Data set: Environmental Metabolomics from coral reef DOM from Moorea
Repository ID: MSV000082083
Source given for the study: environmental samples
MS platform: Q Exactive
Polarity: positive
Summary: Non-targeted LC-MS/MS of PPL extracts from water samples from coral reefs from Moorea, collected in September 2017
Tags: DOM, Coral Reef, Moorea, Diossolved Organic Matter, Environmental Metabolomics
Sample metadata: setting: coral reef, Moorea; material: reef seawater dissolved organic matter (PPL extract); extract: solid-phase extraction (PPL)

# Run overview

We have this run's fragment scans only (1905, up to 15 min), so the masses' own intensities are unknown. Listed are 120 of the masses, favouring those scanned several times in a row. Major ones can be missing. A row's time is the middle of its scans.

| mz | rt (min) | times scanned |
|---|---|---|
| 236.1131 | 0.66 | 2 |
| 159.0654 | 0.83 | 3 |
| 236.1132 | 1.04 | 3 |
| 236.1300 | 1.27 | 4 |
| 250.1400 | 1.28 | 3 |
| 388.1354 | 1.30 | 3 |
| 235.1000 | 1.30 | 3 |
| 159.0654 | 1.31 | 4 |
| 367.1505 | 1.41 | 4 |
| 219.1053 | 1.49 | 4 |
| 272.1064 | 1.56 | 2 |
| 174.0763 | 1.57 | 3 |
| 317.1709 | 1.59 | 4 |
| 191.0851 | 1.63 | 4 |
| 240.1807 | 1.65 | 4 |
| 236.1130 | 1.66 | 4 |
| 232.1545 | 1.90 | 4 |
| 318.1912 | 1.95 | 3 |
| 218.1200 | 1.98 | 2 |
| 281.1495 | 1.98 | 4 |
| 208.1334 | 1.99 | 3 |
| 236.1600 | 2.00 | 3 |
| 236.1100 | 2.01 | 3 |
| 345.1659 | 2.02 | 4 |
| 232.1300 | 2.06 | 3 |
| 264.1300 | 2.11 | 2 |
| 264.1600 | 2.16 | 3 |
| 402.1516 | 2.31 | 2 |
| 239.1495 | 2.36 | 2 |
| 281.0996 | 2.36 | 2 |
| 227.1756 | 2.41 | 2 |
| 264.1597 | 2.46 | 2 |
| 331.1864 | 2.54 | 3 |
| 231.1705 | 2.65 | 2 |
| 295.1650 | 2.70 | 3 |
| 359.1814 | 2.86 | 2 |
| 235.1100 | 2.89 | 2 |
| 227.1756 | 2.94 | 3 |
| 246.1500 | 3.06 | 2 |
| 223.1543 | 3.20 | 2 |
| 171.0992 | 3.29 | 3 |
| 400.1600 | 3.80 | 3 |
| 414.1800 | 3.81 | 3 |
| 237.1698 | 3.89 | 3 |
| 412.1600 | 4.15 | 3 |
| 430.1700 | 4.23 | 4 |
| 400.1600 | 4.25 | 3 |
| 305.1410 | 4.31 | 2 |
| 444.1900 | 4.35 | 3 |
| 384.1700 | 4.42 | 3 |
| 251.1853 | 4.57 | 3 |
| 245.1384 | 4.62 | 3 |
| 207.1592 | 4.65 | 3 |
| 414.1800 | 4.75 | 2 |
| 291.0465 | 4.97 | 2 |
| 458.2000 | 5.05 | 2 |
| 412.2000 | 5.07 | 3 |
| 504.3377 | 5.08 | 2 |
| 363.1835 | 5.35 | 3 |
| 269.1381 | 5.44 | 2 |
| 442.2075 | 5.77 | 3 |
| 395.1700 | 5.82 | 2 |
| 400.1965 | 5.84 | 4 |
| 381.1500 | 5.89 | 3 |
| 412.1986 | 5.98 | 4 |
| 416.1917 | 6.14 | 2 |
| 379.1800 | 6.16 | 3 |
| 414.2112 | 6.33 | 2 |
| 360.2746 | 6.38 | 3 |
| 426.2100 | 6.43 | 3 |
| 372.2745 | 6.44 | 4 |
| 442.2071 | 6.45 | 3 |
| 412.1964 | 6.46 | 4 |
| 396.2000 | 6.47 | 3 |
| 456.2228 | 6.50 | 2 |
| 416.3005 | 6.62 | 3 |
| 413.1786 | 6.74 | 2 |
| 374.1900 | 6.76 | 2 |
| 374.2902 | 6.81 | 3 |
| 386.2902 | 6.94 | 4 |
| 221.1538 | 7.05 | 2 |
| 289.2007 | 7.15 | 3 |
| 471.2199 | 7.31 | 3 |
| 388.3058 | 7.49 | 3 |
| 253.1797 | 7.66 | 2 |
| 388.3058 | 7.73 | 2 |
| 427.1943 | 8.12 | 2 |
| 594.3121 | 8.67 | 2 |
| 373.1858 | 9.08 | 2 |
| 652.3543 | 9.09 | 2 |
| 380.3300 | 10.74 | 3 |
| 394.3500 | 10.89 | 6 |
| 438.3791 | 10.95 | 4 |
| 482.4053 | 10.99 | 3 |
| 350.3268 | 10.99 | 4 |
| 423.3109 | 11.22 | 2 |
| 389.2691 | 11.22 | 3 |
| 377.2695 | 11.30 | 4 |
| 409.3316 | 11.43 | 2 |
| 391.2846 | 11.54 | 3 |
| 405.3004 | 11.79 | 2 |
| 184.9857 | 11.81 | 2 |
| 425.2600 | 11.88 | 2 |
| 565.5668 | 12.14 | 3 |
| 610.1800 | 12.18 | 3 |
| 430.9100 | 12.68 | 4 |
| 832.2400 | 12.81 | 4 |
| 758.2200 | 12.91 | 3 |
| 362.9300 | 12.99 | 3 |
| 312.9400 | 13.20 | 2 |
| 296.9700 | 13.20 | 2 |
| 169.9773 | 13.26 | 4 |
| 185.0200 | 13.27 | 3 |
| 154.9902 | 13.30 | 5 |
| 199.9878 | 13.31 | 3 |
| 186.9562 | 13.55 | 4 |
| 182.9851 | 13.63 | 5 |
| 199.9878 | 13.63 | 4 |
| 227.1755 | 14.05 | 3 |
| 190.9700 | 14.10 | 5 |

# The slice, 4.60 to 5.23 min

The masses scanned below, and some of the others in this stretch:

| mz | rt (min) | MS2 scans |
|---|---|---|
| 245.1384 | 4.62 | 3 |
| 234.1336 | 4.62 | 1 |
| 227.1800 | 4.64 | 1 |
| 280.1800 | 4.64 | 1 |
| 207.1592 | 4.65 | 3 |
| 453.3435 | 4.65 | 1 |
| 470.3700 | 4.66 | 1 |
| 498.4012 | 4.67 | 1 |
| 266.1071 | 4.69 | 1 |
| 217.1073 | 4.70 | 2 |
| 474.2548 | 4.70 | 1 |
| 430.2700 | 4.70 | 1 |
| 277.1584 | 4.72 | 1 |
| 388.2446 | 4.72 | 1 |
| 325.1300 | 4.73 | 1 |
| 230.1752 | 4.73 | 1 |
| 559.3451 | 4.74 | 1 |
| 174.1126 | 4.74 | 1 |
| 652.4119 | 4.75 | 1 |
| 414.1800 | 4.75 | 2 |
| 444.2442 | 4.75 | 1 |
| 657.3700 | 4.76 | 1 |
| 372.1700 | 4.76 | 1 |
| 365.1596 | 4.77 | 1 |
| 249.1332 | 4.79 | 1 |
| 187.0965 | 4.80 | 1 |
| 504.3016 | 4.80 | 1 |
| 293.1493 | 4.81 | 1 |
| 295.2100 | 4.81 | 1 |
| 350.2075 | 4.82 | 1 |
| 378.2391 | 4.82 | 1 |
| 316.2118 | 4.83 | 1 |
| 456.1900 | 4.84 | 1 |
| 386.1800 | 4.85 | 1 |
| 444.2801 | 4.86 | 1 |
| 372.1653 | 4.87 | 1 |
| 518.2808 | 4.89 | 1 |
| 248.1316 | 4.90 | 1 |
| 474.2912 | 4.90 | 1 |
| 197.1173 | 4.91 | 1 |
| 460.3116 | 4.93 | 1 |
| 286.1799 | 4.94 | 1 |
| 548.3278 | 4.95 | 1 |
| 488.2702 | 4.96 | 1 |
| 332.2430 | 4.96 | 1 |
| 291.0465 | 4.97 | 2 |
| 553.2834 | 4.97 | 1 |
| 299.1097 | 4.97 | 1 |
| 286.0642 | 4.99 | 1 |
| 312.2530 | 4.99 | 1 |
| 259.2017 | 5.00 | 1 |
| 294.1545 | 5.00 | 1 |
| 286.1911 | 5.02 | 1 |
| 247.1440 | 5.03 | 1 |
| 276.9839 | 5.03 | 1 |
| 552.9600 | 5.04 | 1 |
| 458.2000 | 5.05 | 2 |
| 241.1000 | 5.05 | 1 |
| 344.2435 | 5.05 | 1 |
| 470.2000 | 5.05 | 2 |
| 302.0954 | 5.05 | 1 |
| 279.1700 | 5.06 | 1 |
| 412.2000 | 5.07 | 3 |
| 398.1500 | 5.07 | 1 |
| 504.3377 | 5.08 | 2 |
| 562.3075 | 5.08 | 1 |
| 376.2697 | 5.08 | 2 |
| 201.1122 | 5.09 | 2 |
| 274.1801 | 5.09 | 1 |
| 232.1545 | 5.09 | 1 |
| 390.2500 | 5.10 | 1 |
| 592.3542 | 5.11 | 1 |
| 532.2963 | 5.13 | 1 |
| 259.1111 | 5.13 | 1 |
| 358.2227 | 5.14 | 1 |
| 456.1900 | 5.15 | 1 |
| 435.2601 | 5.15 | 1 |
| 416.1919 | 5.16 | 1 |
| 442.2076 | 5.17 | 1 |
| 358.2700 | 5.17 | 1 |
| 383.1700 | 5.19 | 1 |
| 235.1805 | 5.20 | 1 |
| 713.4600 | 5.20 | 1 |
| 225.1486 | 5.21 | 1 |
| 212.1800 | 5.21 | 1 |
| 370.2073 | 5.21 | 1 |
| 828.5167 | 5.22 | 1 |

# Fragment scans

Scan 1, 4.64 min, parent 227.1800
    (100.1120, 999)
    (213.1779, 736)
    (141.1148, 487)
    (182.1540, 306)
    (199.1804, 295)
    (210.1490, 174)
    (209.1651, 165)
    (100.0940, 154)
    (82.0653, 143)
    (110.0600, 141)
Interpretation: No annotation.

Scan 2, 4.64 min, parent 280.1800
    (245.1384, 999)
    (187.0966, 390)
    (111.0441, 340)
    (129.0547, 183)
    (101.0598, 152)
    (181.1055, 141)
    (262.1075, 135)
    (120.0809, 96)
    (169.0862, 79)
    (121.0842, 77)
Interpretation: By mass alone: 120.0809 C8H10N+, 101.0598 C5H9O2+.

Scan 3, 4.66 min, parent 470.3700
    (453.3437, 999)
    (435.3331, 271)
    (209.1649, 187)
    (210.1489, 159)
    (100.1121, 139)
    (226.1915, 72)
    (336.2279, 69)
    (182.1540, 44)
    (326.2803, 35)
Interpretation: Tentatively O=C1CCCCC(=O)NCCCCCCNC(=O)CCCCC(=O)NCCCCCCN1 (C24H44N4O4, [M+NH4]+). Confidence 0.68. Class: Lactams.
Ranked candidates for C24H44N4O4 [M+NH4]+: O=C1CCCCC(=O)NCCCCCCNC(=O)CCCCC(=O)NCCCCCCN1 0.68; not listed 0.32
Peak assignments: 100.1121 C6H14N+; 182.1540 C11H20NO+; 209.1649 C12H21N2O+; 210.1489 C12H20NO2+; 226.1915 C12H24N3O+; 435.3331 C24H43N4O3+ (loss of H2O + NH3); 453.3437 C24H45N4O4+ (loss of NH3)

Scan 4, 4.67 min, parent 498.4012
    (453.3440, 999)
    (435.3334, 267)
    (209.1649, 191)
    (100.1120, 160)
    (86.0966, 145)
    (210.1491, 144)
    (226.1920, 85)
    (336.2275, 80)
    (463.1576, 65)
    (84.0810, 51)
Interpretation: Best ion formula, uncertain: C25H56NO8+. The call may need more than this one scan.

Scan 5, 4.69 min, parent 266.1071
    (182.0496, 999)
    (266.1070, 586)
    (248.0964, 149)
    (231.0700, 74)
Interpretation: Likely CSc1nc(NCC=C(C)CO)c2[nH]cnc2n1 (C11H15N5OS, [M+H]+). Confidence 0.80. Class: Imidazopyrimidines.
Ranked candidates for C11H15N5OS [M+H]+: CSc1nc(NCC=C(C)CO)c2[nH]cnc2n1 0.80; not listed 0.20
Peak assignments: 182.0496 C6H8N5S+ (loss of C5H8O); 231.0700 C11H11N4S+ (loss of H2O + NH3); 248.0964 C11H14N5S+ (loss of H2O); 266.1070 C11H16N5OS+ (precursor)

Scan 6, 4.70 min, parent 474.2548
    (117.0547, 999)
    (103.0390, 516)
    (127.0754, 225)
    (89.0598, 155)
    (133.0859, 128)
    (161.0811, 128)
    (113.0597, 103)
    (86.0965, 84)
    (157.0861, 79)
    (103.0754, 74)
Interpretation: [M+NH4]+ of C19H36O12; a weak lead is COC(=O)COCCOCCOCCOCCOCCOCCOCCOCC(=O)O or something close to it. Confidence 0.51. Class: Carboxylic acids and derivatives.
Ranked candidates for C19H36O12 [M+NH4]+: COC(=O)COCCOCCOCCOCCOCCOCCOCCOCC(=O)O 0.21; not listed 0.79
Peak assignments: 89.0598 C4H9O2+; 103.0390 C4H7O3+; 103.0754 C5H11O2+; 113.0597 C6H9O2+; 117.0547 C5H9O3+; 127.0754 C7H11O2+; 133.0859 C6H13O3+; 157.0861 C8H13O3+; 161.0811 C7H13O4+

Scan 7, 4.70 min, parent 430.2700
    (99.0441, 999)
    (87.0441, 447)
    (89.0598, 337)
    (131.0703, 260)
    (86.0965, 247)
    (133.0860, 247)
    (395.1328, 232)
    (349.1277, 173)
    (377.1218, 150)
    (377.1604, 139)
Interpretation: By mass alone: 133.0860 C6H13O3+, 131.0703 C6H11O3+, 99.0441 C5H7O2+, 89.0598 C4H9O2+, 87.0441 C4H7O2+, 86.0965 C5H12N+. Commonly read as 133.0860 (polyethylene glycol unit), 89.0598 (polyethylene glycol unit), 86.0965 (leucine or isoleucine immonium), though other structures fit.

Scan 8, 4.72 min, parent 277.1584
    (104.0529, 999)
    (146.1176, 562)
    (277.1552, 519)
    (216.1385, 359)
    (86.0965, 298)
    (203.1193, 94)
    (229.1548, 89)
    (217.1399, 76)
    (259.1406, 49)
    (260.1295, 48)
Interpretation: By mass alone: 146.1176 C7H16NO2+, 86.0965 C5H12N+. Commonly read as 86.0965 (leucine or isoleucine immonium), though other structures fit.

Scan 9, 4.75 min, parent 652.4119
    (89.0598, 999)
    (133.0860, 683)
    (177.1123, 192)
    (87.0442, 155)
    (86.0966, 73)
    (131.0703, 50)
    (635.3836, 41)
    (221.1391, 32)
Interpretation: Best ion formula, uncertain: C28H62NO15+. Confidence 0.90. Class: Organooxygen compounds.
Peak assignments: 87.0442 C4H7O2+; 89.0598 C4H9O2+; 131.0703 C6H11O3+; 133.0860 C6H13O3+; 177.1123 C8H17O4+; 635.3836 C28H59O15+ (loss of NH3)

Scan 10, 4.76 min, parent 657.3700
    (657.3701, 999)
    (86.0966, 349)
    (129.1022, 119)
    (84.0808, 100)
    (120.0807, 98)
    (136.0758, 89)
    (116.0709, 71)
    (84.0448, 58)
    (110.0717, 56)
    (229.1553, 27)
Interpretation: Ranked ion formulas (unconfirmed): C31H53N4O11+, score 0.13. By mass alone: 136.0758 C8H10NO+, 129.1022 C6H13N2O+, 120.0807 C8H10N+, 116.0709 C5H10NO2+, 110.0717 C5H8N3+, 86.0966 C5H12N+, 84.0808 C5H10N+, 84.0448 C4H6NO+. Commonly read as 136.0758 (tyrosine immonium), 120.0807 (phenylalanine immonium), 110.0717 (histidine immonium), though other structures fit.

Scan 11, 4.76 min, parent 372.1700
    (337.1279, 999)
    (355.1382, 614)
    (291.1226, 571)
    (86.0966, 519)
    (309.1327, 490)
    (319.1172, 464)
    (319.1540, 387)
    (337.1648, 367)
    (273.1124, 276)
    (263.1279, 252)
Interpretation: Likely calcium adduct ion: CaC16H30NO6+. Confidence 0.80.

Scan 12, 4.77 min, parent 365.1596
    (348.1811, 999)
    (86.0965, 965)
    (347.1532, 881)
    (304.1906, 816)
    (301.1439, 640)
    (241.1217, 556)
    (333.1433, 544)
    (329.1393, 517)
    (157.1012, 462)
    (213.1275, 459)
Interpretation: Mass differences fit 2 H2O to 329.1393, CH2O2 + H2O to 301.1439. By mass alone: 157.1012 C12H13+, 86.0965 C5H12N+. Commonly read as 86.0965 (leucine or isoleucine immonium), though other structures fit.

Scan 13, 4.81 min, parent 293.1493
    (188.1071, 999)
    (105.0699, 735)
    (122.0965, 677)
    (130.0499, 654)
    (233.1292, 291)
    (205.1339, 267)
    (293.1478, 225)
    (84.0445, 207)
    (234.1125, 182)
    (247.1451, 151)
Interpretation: Likely 2-acetamido-5-oxo-5-(2-phenylethylamino)pentanoic acid, CC(=O)NC(CCC(=O)NCCc1ccccc1)C(=O)O (C15H20N2O4, [M+H]+). Confidence 0.70. Class: Carboxylic acids and derivatives.
Ranked candidates for C15H20N2O4 [M+H]+: 2-acetamido-5-oxo-5-(2-phenylethylamino)pentanoic acid, CC(=O)NC(CCC(=O)NCCc1ccccc1)C(=O)O 0.70; not listed 0.30
Peak assignments: 84.0445 C4H6NO+; 105.0699 C8H9+; 122.0965 C8H12N+; 130.0499 C5H8NO3+; 188.1071 C12H14NO+; 205.1339 C12H17N2O+ (loss of C3H4O3); 233.1292 C13H17N2O2+ (loss of C2H4O2); 234.1125 C13H16NO3+ (loss of C2H5NO); 247.1451 C14H19N2O2+ (loss of CH2O2); 293.1478 C15H21N2O4+ (precursor)

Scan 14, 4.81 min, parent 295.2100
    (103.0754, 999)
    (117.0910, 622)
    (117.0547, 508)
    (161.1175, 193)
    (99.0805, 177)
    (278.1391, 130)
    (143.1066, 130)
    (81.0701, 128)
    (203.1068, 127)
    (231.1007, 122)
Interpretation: By mass alone: 161.1175 C8H17O3+, 117.0910 C6H13O2+, 103.0754 C5H11O2+, 99.0805 C6H11O+, 81.0701 C6H9+.

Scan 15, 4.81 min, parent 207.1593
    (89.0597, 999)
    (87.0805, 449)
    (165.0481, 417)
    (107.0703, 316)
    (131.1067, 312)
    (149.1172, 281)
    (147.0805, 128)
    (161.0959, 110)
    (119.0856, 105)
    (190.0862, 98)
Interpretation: Likely formula C10H22O4 ([M+H]+, ion C10H23O4+). Confidence 0.86. Class: Organooxygen compounds.
Peak assignments: 87.0805 C5H11O+; 89.0597 C4H9O2+; 107.0703 C4H11O3+; 119.0856 C9H11+; 131.1067 C7H15O2+ (loss of C3H8O2); 149.1172 C7H17O3+ (loss of C3H6O)

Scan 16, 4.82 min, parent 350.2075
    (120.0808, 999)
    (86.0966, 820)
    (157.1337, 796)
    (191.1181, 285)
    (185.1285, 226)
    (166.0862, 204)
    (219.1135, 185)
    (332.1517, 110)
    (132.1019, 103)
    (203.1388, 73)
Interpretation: Likely formula C18H27N3O4 ([M+H]+, ion C18H28N3O4+). Confidence 0.96.
Ranked candidates for C18H27N3O4 [M+H]+: Ala-Phe-Leu, CC(C)CC(NC(=O)C(Cc1ccccc1)NC(=O)C(C)N)C(=O)O 0.16; Ala-Phe-Ile, CCC(C)C(NC(=O)C(Cc1ccccc1)NC(=O)C(C)N)C(=O)O 0.12; not listed 0.72
Peak assignments: 86.0966 C5H12N+; 120.0808 C8H10N+; 132.1019 C6H14NO2+; 157.1337 C8H17N2O+; 166.0862 C9H12NO2+; 185.1285 C9H17N2O2+; 191.1181 C11H15N2O+; 203.1388 C9H19N2O3+; 219.1135 C12H15N2O2+

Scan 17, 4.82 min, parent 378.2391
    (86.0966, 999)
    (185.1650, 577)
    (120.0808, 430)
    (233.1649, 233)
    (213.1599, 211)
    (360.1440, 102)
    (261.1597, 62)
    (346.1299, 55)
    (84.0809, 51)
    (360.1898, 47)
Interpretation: [M+H]+ of C20H31N3O4; a weak lead is Ile-Val-Phe, CCC(C)C(N)C(=O)NC(C(=O)NC(Cc1ccccc1)C(=O)O)C(C)C or something close to it. Confidence 0.52. Class: Polypeptides.
Ranked candidates for C20H31N3O4 [M+H]+: Ile-Val-Phe, CCC(C)C(N)C(=O)NC(C(=O)NC(Cc1ccccc1)C(=O)O)C(C)C 0.12; Leu-Val-Phe, CC(C)CC(N)C(=O)NC(C(=O)NC(Cc1ccccc1)C(=O)O)C(C)C 0.10; Val-Leu-Phe, CC(C)CC(NC(=O)C(N)C(C)C)C(=O)NC(Cc1ccccc1)C(=O)O 0.07; Val-Ile-Phe, CCC(C)C(NC(=O)C(N)C(C)C)C(=O)NC(Cc1ccccc1)C(=O)O 0.06; not listed 0.65
Peak assignments: 84.0809 C5H10N+; 86.0966 C5H12N+; 120.0808 C8H10N+; 185.1650 C10H21N2O+; 213.1599 C11H21N2O2+; 233.1649 C14H21N2O+; 261.1597 C15H21N2O2+

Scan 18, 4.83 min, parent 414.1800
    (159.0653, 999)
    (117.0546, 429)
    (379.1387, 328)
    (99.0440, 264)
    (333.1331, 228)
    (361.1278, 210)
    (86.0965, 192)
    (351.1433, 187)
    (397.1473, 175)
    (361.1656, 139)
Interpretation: Reads as metal adduct ion. A better scan would help confirm this. Confidence 0.73.

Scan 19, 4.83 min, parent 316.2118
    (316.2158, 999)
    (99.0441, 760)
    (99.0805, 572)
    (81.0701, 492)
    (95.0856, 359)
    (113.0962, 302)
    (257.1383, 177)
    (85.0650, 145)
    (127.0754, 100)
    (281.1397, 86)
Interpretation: Ranked ion formulas (unconfirmed): C16H30NO5+, score 0.79. If right, neutral C16H29NO5, [M+H]+. Assuming C16H30NO5+: peaks explained: 257.1383 C13H21O5+, 127.0754 C7H11O2+, 113.0962 C7H13O+, 99.0805 C6H11O+, 99.0441 C5H7O2+, 95.0856 C7H11+, 85.0650 C5H9O+, 81.0701 C6H9+. Mass differences fit C3H9N to 257.1383.

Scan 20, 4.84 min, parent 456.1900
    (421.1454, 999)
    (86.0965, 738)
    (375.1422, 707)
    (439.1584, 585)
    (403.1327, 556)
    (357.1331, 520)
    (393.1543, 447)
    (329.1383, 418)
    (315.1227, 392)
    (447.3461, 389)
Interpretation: Best ion formula, uncertain: C22H31KN3O5+. Another ion of the same compound would help confirm this. Confidence 0.61.
Peak assignments: 86.0965 C5H12N+; 315.1227 C18H19O5+; 329.1383 C19H21O5+; 357.1331 C18H24KNO4+•

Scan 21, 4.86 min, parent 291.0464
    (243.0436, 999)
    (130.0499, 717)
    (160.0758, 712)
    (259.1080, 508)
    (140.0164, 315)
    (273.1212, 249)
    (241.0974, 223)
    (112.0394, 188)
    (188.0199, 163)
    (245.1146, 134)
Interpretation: Best ion formula, uncertain: C10H15N2O4S2+. A better scan would help confirm this. Confidence 0.86.
Peak assignments: 112.0394 C5H6NO2+; 130.0499 C5H8NO3+; 140.0164 C6H6NOS+; 188.0199 C7H10NOS2+; 243.0436 C9H11N2O4S+ (loss of CH4S)

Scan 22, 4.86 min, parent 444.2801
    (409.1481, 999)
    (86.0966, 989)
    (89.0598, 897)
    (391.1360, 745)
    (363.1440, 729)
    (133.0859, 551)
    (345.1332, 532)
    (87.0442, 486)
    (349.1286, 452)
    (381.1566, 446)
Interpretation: The ion is C19H42NO10+. Some main peaks are unassigned, so the spectrum may be mixed.

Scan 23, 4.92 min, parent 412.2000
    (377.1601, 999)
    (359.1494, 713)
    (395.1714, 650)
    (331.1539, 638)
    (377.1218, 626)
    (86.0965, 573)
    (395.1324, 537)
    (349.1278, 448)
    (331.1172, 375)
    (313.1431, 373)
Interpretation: By mass alone: 86.0965 C5H12N+. Commonly read as 86.0965 (leucine or isoleucine immonium), though other structures fit.

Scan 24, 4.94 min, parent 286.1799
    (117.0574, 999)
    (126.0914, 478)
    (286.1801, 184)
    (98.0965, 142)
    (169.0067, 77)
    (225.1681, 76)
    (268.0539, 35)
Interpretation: Best ion formula, uncertain: C18H24NO2+. Confidence 0.77.
Peak assignments: 98.0965 C6H12N+; 117.0574 C8H7N+•; 126.0914 C7H12NO+; 286.1801 C18H24NO2+ (precursor)

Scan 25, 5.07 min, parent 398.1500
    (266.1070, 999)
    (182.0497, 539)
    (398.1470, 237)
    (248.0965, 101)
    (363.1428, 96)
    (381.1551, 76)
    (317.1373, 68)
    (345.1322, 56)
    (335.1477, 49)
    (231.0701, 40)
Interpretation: [M+H]+ of C16H23N5O5S; a weak lead is 2-Methylthioribosyl-trans-zeatin, CSc1nc(NCC=C(C)CO)c2ncn(C3OC(CO)C(O)C3O)c2n1 or something close to it. Confidence 0.51.
Ranked candidates for C16H23N5O5S [M+H]+: 2-Methylthioribosyl-trans-zeatin, CSc1nc(NCC=C(C)CO)c2ncn(C3OC(CO)C(O)C3O)c2n1 0.27; not listed 0.73
Peak assignments: 182.0497 C6H8N5S+; 248.0965 C11H14N5S+; 266.1070 C11H16N5OS+; 398.1470 C16H24N5O5S+ (precursor)

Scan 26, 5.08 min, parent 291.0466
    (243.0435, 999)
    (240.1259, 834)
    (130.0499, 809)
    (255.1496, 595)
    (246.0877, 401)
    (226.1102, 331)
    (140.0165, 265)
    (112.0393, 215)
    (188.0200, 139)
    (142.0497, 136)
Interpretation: Best ion formula, uncertain: C10H15N2O4S2+. A better scan would help confirm this. Confidence 0.86.
Peak assignments: 112.0393 C5H6NO2+; 130.0499 C5H8NO3+; 140.0165 C6H6NOS+; 142.0497 C6H8NO3+; 188.0200 C7H10NOS2+; 243.0435 C9H11N2O4S+ (loss of CH4S)

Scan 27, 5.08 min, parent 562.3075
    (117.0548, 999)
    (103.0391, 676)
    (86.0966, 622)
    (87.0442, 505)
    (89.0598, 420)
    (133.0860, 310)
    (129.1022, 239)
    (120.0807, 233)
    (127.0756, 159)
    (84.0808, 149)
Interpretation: Best ion formula, uncertain: C23H48NO14+. Another ion of the same compound would help confirm this. Confidence 0.80.
Peak assignments: 87.0442 C4H7O2+; 89.0598 C4H9O2+; 103.0391 C4H7O3+; 117.0548 C5H9O3+; 127.0756 C7H11O2+; 133.0860 C6H13O3+

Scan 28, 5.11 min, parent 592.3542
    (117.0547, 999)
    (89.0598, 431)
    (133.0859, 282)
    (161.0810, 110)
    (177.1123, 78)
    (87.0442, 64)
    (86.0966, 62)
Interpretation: The ion is C25H54NO14+. Confidence 1.00. Class: Carboxylic acids and derivatives.
Peak assignments: 87.0442 C4H7O2+; 89.0598 C4H9O2+; 117.0547 C5H9O3+; 133.0859 C6H13O3+; 161.0810 C7H13O4+; 177.1123 C8H17O4+

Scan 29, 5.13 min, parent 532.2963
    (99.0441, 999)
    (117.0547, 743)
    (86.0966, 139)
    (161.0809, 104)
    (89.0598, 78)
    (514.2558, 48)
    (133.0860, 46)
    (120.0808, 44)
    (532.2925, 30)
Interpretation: [M+NH4]+ of C22H42O13; a weak lead is O=C(O)CCOCCOCCOCCOCCOCCOCCOCCOCCOCCC(=O)O or something close to it. Confidence 0.51. Class: Carboxylic acids and derivatives.
Ranked candidates for C22H42O13 [M+NH4]+: O=C(O)CCOCCOCCOCCOCCOCCOCCOCCOCCOCCC(=O)O 0.38; O=C(CCOCCC(=O)OCCOCCOCCOCCO)OCCOCCOCCOCCO (in silico) 0.05; not listed 0.57
Peak assignments: 89.0598 C4H9O2+; 99.0441 C5H7O2+; 117.0547 C5H9O3+; 133.0860 C6H13O3+; 161.0809 C7H13O4+; 532.2925 C22H46NO13+ (precursor)

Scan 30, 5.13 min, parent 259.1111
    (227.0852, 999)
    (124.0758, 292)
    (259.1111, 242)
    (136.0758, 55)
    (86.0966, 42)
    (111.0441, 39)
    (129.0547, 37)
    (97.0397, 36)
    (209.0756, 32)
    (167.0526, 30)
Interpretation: [M+H]+ of C11H18N2O3S; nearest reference COC(=O)CCCCC1SCC2NC(=O)NC21, or a close isomer. (Organoheterocyclic compounds > Biotin and derivatives).
Peak assignments: 97.0397 C4H5N2O+; 167.0526 C9H11OS+ (loss of C2H8N2O2); 227.0852 C10H15N2O2S+ (loss of CH4O); 259.1111 C11H19N2O3S+ (precursor)

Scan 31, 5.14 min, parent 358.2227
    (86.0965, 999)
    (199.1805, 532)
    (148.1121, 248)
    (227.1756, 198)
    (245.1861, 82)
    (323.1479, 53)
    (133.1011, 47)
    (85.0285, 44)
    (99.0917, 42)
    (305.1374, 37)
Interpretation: Likely formula C18H31NO6 ([M+H]+, ion C18H32NO6+). Confidence 0.81. Class: Fatty Acyls. A better scan would help confirm this.
Peak assignments: 85.0285 C4H5O2+; 86.0965 C5H12N+; 133.1011 C10H13+; 148.1121 C10H14N+

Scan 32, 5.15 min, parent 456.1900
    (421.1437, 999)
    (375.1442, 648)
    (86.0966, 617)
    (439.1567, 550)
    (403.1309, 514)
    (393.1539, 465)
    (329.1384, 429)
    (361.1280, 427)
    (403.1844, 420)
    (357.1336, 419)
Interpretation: The ion is C22H31KN3O5+. Another ion of the same compound would help confirm this. Confidence 0.93.
Peak assignments: 86.0966 C5H12N+; 329.1384 C19H21O5+; 357.1336 C18H24KNO4+•; 361.1280 C17H24KNO5+•; 375.1442 C18H26KNO5+•

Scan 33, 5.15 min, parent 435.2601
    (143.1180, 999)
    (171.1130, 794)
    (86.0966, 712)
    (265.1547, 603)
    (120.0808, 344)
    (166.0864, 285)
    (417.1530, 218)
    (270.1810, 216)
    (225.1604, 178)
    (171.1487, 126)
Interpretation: Likely formula C22H34N4O5 ([M+H]+, ion C22H35N4O5+). Confidence 0.99. Class: Polypeptides.
Ranked candidates for C22H34N4O5 [M+H]+: CCC(C)C(NC(=O)CN)C(=O)NC(C(=O)NC(Cc1ccccc1)C(=O)O)C(C)C (in silico) 0.12; CC(C)CC(NC(=O)CN)C(=O)NC(C(=O)NC(Cc1ccccc1)C(=O)O)C(C)C (in silico) 0.08; not listed 0.80
Peak assignments: 86.0966 C5H12N+; 120.0808 C8H10N+; 143.1180 C7H15N2O+; 166.0864 C9H12NO2+; 171.1130 C8H15N2O2+; 171.1487 C9H19N2O+; 225.1604 C12H21N2O2+; 265.1547 C14H21N2O3+; 270.1810 C13H24N3O3+

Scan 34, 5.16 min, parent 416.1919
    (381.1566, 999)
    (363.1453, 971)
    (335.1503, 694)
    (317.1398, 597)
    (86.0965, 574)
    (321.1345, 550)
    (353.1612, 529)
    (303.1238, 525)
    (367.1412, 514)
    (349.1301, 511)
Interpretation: The ion is C19H30NO9+.

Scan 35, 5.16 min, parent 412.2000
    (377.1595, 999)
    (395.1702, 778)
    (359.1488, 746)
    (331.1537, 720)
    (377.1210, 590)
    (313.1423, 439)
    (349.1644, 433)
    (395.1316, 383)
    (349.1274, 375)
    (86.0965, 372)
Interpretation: By mass alone: 86.0965 C5H12N+. Commonly read as 86.0965 (leucine or isoleucine immonium), though other structures fit.

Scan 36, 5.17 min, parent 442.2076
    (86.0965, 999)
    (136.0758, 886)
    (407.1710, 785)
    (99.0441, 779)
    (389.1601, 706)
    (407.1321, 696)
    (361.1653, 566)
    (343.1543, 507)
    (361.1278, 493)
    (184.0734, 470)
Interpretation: Ranked ion formulas (unconfirmed): C21H32NO9+, score 0.44. Mass differences fit H2O + NH3 to 407.1710. By mass alone: 136.0758 C8H10NO+, 99.0441 C5H7O2+, 86.0965 C5H12N+. Commonly read as 136.0758 (tyrosine immonium), though other structures fit.

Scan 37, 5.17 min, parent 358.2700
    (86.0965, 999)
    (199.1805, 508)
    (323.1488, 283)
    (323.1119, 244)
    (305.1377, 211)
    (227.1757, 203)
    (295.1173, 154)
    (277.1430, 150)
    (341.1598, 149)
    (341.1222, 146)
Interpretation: Best ion formula, uncertain: C18H36N3O4+. Another ion of the same compound would help confirm this. Confidence 0.57.
Peak assignments: 86.0965 C5H12N+; 199.1805 C11H23N2O+; 227.1757 C12H23N2O2+

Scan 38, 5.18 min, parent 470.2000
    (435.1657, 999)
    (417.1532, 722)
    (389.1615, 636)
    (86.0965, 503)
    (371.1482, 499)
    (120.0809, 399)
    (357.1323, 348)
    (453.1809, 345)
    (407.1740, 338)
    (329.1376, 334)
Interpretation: Best ion formula, uncertain: C20H33NNaO10+. Another ion of the same compound would help confirm this. Confidence 0.83.
Peak assignments: 86.0965 C5H12N+; 120.0809 C8H10N+; 329.1376 C19H21O5+

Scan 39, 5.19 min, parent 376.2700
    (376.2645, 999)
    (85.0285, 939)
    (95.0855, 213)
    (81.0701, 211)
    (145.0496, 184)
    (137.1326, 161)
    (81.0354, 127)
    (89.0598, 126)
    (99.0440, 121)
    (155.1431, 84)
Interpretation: [M+H]+ of CAR 12:0;O2, C19H37NO6 (rule-based lipid annotation).
Peak assignments: 81.0701 C6H9+; 85.0285 C4H5O2+; 89.0598 C4H9O2+; 95.0855 C7H11+; 99.0440 C5H7O2+; 137.1326 C10H17+; 145.0496 C6H9O4+; 155.1431 C10H19O+

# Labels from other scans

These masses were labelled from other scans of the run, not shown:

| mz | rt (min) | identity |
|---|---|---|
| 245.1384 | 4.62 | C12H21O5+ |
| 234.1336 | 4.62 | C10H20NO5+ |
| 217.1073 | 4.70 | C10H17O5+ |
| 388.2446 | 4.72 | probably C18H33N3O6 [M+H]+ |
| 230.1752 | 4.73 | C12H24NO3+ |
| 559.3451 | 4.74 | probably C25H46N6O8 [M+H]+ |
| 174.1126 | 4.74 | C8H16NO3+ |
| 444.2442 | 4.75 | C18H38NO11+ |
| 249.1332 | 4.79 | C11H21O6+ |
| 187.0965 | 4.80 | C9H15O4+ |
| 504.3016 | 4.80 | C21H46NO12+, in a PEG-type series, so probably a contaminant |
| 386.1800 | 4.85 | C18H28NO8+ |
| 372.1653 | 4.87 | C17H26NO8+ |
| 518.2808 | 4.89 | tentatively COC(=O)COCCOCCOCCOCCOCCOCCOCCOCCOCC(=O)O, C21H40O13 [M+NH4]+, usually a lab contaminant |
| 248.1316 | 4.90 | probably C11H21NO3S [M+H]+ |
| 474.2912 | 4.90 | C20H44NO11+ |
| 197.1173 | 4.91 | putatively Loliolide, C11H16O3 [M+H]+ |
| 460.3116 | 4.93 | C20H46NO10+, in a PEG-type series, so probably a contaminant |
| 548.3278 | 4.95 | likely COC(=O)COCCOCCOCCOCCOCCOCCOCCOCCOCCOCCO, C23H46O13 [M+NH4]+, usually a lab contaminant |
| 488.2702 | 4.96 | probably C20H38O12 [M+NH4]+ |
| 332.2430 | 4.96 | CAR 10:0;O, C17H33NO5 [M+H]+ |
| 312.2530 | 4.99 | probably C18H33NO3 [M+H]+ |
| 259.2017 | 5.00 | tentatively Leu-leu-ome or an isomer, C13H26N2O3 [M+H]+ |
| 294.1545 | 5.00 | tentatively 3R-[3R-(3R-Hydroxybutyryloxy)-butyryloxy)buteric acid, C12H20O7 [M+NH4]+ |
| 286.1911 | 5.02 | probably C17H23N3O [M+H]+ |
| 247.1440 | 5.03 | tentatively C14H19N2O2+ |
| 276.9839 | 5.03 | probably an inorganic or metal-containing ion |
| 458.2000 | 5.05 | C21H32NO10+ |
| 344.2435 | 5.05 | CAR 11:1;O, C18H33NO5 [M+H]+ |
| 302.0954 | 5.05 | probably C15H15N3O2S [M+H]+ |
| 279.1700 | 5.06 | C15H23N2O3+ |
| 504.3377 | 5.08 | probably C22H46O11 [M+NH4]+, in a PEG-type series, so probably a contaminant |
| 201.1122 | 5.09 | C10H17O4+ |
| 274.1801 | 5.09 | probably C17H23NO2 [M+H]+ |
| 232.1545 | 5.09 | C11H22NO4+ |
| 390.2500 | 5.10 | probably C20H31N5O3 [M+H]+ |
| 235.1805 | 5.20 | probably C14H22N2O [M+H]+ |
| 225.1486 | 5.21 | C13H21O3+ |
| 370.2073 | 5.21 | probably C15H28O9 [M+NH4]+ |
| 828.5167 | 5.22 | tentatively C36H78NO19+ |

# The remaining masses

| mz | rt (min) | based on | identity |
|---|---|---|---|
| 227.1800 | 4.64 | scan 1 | no label |
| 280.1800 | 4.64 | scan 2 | no label |
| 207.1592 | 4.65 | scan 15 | probably C10H22O4 [M+H]+ |
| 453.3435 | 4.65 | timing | probably [M+H]+ of the molecule that gives 470.3700 (tentatively O=C1CCCCC(=O)NCCCCCCNC(=O)CCCCC(=O)NCCCCCCN1), usually a lab contaminant |
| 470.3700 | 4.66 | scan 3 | tentatively O=C1CCCCC(=O)NCCCCCCNC(=O)CCCCC(=O)NCCCCCCN1, C24H44N4O4 [M+NH4]+, usually a lab contaminant |
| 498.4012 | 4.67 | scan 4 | tentatively C25H56NO8+ |
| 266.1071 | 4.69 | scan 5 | likely CSc1nc(NCC=C(C)CO)c2[nH]cnc2n1, C11H15N5OS [M+H]+ |
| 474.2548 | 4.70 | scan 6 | tentatively COC(=O)COCCOCCOCCOCCOCCOCCOCCOCC(=O)O or an isomer, C19H36O12 [M+NH4]+, usually a lab contaminant |
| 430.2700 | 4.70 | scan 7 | no label |
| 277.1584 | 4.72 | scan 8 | no label |
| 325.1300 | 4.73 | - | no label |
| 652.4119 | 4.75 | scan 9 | tentatively C28H62NO15+, in a PEG-type series, so probably a contaminant |
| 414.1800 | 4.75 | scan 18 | probably a metal adduct ion |
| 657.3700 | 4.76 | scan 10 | no label |
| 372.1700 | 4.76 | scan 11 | probably a calcium adduct ion |
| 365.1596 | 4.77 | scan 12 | no label |
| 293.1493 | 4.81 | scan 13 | likely 2-acetamido-5-oxo-5-(2-phenylethylamino)pentanoic acid, C15H20N2O4 [M+H]+ |
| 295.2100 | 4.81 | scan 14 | no label |
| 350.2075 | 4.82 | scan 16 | probably C18H27N3O4 [M+H]+ |
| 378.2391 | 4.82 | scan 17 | tentatively Ile-Val-Phe or an isomer, C20H31N3O4 [M+H]+ |
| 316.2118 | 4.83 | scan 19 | no label |
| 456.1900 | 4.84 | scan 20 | tentatively C22H31KN3O5+ |
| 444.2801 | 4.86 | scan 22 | probably C19H42NO10+ (the spectrum may be mixed) |
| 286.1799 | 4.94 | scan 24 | tentatively C18H24NO2+ |
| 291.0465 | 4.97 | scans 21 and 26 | tentatively C10H15N2O4S2+ |
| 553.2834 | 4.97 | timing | probably [M+Na]+ of the molecule that gives 548.3278 (likely COC(=O)COCCOCCOCCOCCOCCOCCOCCOCCOCCOCCO), usually a lab contaminant |
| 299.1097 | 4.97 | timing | probably [M+Na]+ of the molecule that gives 294.1545 (C12H20O7) |
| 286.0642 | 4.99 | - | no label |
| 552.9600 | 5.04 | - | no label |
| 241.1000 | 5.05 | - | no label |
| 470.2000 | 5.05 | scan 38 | tentatively C20H33NNaO10+ |
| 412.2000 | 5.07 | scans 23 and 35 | no label |
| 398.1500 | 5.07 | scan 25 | tentatively 2-Methylthioribosyl-trans-zeatin or an isomer, C16H23N5O5S [M+H]+ |
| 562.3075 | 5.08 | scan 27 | tentatively C23H48NO14+ |
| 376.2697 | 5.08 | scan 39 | CAR 12:0;O2, C19H37NO6 [M+H]+ |
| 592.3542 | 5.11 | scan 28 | C25H54NO14+, in a PEG-type series, so probably a contaminant |
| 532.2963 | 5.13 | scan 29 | tentatively O=C(O)CCOCCOCCOCCOCCOCCOCCOCCOCCOCCC(=O)O or an isomer, C22H42O13 [M+NH4]+, usually a lab contaminant |
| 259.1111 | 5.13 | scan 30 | tentatively COC(=O)CCCCC1SCC2NC(=O)NC21 or an isomer, C11H18N2O3S [M+H]+ |
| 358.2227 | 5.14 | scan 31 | probably C18H31NO6 [M+H]+ |
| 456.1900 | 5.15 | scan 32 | probably C22H31KN3O5+ |
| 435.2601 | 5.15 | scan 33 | probably C22H34N4O5 [M+H]+ |
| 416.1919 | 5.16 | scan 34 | probably C19H30NO9+ |
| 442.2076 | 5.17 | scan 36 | no label |
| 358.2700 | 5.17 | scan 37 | tentatively C18H36N3O4+ |
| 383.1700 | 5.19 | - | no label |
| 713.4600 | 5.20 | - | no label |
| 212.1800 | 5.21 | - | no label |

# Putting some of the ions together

- At 4.66 min, 2 masses probably come from one molecule, tentatively O=C1CCCCC(=O)NCCCCCCNC(=O)CCCCC(=O)NCCCCCCN1 (C24H44N4O4), usually a lab contaminant: 470.3700 [M+NH4]+ and 453.3435 [M+H]+.
- At 4.95 min, 2 masses probably come from one molecule, likely COC(=O)COCCOCCOCCOCCOCCOCCOCCOCCOCCOCCO (C23H46O13), usually a lab contaminant: 548.3278 [M+NH4]+ and 553.2834 [M+Na]+.
- At 5.00 min, 2 masses probably come from one molecule, tentatively 3R-[3R-(3R-Hydroxybutyryloxy)-butyryloxy)buteric acid (C12H20O7): 294.1545 [M+NH4]+ and 299.1097 [M+Na]+.